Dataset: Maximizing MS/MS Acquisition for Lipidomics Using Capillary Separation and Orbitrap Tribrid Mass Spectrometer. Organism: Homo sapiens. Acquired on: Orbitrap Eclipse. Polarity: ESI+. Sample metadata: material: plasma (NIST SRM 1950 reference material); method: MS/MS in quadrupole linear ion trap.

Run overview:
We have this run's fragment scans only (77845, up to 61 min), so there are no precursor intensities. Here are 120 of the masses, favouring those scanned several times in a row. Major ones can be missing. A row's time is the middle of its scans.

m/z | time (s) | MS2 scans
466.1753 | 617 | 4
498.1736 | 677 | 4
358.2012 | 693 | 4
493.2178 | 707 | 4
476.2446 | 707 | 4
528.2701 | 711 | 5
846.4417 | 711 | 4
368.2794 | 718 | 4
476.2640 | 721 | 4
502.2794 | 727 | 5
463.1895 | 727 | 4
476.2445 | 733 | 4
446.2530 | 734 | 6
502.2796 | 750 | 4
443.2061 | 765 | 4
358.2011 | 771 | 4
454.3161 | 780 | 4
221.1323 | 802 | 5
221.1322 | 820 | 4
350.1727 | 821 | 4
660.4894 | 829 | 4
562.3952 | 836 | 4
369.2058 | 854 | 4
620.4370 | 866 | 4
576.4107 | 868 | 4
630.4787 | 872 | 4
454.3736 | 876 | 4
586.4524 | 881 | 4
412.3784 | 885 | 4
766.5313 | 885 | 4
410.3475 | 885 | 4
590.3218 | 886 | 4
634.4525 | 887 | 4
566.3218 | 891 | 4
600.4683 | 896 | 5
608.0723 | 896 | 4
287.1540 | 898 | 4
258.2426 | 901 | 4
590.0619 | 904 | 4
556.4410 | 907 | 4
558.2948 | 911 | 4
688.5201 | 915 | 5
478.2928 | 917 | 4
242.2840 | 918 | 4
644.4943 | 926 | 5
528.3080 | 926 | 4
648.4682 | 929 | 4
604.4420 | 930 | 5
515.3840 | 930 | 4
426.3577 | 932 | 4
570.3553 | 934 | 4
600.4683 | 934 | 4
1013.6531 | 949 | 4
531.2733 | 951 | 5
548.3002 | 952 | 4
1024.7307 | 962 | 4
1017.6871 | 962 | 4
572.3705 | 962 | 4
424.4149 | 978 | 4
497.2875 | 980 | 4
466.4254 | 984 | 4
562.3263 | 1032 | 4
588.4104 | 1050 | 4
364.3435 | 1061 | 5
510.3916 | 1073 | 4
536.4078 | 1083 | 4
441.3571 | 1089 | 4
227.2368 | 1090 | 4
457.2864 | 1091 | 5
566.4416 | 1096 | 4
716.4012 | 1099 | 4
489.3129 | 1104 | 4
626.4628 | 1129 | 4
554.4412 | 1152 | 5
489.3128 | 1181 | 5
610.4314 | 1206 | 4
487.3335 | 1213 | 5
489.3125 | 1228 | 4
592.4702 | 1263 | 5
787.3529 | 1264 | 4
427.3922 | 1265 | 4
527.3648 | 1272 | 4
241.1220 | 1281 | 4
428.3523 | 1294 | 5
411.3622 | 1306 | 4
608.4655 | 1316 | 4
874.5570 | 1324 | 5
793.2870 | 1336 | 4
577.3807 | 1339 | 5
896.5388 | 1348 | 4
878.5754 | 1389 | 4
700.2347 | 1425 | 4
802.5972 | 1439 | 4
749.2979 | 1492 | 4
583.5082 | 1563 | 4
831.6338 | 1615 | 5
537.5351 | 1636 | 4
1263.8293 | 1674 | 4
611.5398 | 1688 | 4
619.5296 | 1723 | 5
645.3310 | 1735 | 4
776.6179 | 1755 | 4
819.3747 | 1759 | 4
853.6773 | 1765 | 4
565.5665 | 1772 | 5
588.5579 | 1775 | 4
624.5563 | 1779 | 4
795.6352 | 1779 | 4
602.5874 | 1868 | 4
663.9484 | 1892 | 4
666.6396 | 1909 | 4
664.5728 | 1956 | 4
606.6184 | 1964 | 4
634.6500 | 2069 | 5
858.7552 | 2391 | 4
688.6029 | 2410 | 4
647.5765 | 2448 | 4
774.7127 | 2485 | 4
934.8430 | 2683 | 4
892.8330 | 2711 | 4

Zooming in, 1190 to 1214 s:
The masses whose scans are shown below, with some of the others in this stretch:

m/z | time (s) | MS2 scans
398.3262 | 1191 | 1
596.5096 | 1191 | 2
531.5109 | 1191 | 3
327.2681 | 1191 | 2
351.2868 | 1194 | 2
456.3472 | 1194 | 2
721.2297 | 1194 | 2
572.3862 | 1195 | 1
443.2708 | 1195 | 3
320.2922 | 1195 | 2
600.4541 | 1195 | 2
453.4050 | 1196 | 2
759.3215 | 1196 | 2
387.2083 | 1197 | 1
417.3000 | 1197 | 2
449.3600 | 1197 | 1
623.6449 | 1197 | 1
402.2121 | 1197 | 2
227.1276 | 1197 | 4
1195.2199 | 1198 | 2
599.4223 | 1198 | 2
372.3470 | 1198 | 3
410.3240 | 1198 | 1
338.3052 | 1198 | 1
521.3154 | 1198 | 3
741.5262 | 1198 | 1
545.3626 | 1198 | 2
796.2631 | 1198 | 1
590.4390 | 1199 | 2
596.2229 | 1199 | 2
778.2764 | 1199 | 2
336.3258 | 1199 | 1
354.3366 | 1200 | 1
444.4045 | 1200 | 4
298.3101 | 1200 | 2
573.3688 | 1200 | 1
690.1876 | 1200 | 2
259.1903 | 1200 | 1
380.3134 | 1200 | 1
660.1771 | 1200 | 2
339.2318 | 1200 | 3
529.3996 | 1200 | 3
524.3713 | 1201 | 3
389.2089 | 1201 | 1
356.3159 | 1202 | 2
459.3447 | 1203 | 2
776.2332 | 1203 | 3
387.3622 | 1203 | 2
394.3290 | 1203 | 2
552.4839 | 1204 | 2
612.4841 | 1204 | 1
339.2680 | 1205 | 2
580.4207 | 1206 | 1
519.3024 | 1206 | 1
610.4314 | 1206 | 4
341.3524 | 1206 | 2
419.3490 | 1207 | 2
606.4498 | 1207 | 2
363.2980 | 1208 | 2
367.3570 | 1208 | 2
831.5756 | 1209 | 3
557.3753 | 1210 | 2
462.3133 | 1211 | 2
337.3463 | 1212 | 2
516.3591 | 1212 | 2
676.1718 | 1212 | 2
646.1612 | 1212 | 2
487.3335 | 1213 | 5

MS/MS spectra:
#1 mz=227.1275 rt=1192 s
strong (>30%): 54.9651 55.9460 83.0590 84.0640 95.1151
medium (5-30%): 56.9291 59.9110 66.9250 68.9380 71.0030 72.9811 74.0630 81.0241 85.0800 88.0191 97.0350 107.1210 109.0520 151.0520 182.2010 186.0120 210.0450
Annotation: Ion formula C12H19O4+; adduct and structure open. A better scan would help confirm this. Much of the strong signal is not assigned to this ion.

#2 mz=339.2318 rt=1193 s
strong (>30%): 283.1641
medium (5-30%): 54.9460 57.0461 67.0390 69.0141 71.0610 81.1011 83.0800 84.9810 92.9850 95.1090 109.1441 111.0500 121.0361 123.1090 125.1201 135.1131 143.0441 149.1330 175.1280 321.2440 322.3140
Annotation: Ion formula C23H31O2+; adduct and structure open. A better scan would help confirm this.

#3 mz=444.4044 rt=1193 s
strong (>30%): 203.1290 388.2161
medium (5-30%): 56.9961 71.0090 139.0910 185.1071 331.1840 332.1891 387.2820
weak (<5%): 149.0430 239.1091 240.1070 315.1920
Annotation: Ion formula C26H54NO4+; adduct and structure open. A better scan would help confirm this.

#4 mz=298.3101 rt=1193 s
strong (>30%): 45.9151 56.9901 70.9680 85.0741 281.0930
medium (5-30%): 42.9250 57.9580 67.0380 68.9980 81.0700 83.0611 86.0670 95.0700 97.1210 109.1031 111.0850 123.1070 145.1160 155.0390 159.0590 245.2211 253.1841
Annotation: Best ion formula, uncertain: C19H40NO+. Much of the strong signal is not assigned to this ion.

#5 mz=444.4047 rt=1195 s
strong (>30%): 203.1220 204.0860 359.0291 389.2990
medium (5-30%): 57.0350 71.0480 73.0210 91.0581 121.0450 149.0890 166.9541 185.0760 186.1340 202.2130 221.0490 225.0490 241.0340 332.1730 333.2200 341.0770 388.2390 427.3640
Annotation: Ion formula C26H54NO4+; adduct and structure open. A better scan would help confirm this. Much of the strong signal is not assigned to this ion.

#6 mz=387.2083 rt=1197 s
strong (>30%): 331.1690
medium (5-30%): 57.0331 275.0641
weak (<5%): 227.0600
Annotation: Ranked ion formulas (unconfirmed): C22H28FN2O3+, score 0.18.

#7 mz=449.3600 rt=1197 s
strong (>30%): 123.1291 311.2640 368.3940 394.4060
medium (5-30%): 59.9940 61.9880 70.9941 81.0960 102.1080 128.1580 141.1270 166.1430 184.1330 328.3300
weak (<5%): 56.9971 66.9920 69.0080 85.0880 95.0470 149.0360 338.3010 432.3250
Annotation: Best ion formula, uncertain: C26H50NaO4+. Another ion of the same compound would help confirm this. Much of the strong signal is not assigned to this ion.

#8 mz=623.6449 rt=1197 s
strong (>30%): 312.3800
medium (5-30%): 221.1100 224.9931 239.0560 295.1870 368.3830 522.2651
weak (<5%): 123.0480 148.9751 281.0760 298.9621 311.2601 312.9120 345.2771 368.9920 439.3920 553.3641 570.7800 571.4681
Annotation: Best ion formula, uncertain: C40H83N2O2+. A better scan would help confirm this. Much of the strong signal is not assigned to this ion.

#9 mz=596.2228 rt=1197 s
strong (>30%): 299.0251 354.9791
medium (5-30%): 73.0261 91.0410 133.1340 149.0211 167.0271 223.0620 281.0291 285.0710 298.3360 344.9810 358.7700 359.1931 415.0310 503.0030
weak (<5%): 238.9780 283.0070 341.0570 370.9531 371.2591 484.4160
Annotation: Likely siloxane background ion. A better scan would help confirm this.

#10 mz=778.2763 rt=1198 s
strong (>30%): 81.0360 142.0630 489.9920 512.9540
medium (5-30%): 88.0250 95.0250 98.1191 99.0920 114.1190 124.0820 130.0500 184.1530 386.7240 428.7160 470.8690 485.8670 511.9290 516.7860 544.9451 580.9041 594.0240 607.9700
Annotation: Unknown.

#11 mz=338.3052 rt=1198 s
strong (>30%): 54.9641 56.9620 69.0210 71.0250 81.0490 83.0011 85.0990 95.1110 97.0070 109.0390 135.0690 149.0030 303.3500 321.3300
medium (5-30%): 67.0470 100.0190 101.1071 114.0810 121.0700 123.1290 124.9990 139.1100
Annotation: Best ion formula, uncertain: C21H40NO2+. Much of the strong signal is not assigned to this ion.

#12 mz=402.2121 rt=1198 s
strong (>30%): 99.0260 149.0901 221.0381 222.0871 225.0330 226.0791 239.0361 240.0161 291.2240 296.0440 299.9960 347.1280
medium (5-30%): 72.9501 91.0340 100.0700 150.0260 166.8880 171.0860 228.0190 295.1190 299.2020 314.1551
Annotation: Likely siloxane background ion. A better scan would help confirm this.

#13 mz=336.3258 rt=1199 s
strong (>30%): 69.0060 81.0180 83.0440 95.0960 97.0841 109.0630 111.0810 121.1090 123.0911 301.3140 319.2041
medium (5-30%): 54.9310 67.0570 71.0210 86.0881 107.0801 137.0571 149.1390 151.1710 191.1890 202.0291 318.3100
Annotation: No annotation.

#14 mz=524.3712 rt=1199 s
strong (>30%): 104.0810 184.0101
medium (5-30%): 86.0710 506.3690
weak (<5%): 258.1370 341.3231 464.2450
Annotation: Ion formula C26H55NO7P+; adduct and structure open. A better scan would help confirm this. Much of the strong signal is not assigned to this ion.

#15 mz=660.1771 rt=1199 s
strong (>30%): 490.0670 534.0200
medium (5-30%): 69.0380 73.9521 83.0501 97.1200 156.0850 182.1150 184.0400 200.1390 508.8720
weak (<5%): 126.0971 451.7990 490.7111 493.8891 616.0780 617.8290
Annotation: Best ion formula, uncertain: C27H34NO18+.
Peaks:
490.0670 C14H20NO18+ (loss of C13H14)

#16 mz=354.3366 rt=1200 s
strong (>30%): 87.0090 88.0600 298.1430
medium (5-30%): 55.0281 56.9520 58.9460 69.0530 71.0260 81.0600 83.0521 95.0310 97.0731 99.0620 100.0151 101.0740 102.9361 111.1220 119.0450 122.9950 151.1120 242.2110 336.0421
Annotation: Best ion formula, uncertain: C22H44NO2+.

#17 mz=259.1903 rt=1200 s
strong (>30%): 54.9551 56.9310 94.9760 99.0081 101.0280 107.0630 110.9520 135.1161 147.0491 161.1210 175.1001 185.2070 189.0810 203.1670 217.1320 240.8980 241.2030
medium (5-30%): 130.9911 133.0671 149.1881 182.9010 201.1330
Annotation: Best ion formula, uncertain: C14H27O4+. Much of the strong signal is not assigned to this ion.

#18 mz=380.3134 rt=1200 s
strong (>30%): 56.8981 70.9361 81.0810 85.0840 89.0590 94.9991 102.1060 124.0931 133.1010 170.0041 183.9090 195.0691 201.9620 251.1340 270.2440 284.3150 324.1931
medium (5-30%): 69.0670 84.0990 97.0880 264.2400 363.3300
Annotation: No annotation.

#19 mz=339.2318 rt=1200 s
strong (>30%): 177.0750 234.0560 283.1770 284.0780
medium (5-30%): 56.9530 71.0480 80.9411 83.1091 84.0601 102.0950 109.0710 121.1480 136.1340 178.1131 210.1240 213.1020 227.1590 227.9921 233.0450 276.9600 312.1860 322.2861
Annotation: Ion formula C23H31O2+; adduct and structure open. A better scan would help confirm this. Much of the strong signal is not assigned to this ion.

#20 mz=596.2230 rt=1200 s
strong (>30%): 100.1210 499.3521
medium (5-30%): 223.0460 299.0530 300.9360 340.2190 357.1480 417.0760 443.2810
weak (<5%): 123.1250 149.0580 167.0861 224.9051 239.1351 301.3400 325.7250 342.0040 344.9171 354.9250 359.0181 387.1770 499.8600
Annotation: Likely siloxane background ion. A better scan would help confirm this.

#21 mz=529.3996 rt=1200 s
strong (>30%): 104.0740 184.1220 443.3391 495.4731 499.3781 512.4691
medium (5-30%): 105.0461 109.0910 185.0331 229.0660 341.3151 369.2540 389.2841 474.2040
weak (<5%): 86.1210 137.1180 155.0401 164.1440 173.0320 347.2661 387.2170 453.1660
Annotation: Best ion formula, uncertain: C32H53N2O4+.

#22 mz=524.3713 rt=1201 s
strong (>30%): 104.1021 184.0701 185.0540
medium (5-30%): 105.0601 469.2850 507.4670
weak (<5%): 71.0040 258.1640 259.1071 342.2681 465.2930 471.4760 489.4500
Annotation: Ion formula C26H55NO7P+; adduct and structure open.

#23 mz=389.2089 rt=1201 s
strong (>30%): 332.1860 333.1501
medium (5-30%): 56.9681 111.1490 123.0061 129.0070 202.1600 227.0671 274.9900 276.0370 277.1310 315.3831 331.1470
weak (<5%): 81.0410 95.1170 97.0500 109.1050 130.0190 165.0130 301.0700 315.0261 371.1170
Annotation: Ion formula C24H30NaO3+; adduct and structure open. Another ion of the same compound would help confirm this.

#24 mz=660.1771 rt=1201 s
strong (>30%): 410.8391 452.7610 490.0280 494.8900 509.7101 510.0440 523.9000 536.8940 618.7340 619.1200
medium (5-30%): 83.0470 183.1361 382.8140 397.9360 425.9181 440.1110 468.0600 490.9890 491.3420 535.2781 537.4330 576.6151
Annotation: Best ion formula, uncertain: C27H34NO18+. Much of the strong signal is not assigned to this ion.

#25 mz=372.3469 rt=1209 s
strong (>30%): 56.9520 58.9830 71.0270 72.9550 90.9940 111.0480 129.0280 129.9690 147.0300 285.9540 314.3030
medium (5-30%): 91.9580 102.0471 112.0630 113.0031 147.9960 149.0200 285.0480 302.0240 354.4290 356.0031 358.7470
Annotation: Best ion formula, uncertain: C22H46NO3+. Much of the strong signal is not assigned to this ion.

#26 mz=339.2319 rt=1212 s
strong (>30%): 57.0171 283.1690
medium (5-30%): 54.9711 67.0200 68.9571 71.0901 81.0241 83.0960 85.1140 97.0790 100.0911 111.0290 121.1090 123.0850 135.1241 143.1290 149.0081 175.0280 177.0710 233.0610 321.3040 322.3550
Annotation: Best ion formula, uncertain: C23H31O2+.

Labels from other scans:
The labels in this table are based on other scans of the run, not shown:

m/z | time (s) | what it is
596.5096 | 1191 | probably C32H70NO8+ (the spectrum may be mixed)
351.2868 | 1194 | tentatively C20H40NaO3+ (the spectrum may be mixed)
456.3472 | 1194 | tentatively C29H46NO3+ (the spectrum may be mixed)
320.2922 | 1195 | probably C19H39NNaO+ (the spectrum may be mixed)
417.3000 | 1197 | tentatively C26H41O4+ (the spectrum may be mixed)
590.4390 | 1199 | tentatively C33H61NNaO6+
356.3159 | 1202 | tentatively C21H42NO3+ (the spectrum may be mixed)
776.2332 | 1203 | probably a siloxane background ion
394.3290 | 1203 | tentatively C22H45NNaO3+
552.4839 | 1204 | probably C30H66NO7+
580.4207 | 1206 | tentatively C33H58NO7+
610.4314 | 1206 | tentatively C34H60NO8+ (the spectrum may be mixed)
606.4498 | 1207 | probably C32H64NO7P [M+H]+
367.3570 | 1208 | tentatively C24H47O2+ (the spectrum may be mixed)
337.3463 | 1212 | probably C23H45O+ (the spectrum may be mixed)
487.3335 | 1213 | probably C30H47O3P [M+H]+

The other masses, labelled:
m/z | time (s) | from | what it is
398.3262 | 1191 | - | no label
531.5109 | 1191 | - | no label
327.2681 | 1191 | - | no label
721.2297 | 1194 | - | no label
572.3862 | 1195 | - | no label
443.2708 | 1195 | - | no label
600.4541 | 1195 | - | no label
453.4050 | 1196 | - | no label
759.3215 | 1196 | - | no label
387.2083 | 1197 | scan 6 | no label
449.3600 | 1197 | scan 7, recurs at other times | tentatively C26H50NaO4+ (the spectrum may be mixed) (perhaps background, or a peak's tail)
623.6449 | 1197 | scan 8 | tentatively C40H83N2O2+ (the spectrum may be mixed)
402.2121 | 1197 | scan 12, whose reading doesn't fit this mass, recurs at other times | no label (perhaps background, or a peak's tail)
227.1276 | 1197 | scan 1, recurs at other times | probably C12H19O4+ (the spectrum may be mixed) (perhaps background, or a peak's tail)
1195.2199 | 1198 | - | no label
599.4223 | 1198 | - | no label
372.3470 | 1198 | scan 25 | tentatively C22H46NO3+ (the spectrum may be mixed)
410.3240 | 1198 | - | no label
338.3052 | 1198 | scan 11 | tentatively C21H40NO2+ (the spectrum may be mixed)
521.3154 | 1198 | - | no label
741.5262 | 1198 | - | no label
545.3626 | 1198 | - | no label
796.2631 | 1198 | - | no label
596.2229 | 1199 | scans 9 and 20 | probably a siloxane background ion
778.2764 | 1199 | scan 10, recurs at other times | no label (perhaps background, or a peak's tail)
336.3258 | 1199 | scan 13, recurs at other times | no label (perhaps background, or a peak's tail)
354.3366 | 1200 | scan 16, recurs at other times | tentatively C22H44NO2+ (perhaps background, or a peak's tail)
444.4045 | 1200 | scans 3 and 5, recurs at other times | probably C26H54NO4+ (perhaps background, or a peak's tail)
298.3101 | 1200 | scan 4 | tentatively C19H40NO+ (the spectrum may be mixed)
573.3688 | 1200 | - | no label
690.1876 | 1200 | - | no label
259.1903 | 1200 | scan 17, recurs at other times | tentatively C14H27O4+ (the spectrum may be mixed) (perhaps background, or a peak's tail)
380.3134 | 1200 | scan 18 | no label
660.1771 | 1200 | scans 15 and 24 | tentatively C27H34NO18+
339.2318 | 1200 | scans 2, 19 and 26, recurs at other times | probably C23H31O2+ (perhaps background, or a peak's tail)
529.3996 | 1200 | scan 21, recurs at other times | tentatively C32H53N2O4+ (perhaps background, or a peak's tail)
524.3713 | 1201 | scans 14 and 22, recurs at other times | probably C26H55NO7P+ (the spectrum may be mixed) (perhaps background, or a peak's tail)
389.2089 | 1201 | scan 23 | probably C24H30NaO3+
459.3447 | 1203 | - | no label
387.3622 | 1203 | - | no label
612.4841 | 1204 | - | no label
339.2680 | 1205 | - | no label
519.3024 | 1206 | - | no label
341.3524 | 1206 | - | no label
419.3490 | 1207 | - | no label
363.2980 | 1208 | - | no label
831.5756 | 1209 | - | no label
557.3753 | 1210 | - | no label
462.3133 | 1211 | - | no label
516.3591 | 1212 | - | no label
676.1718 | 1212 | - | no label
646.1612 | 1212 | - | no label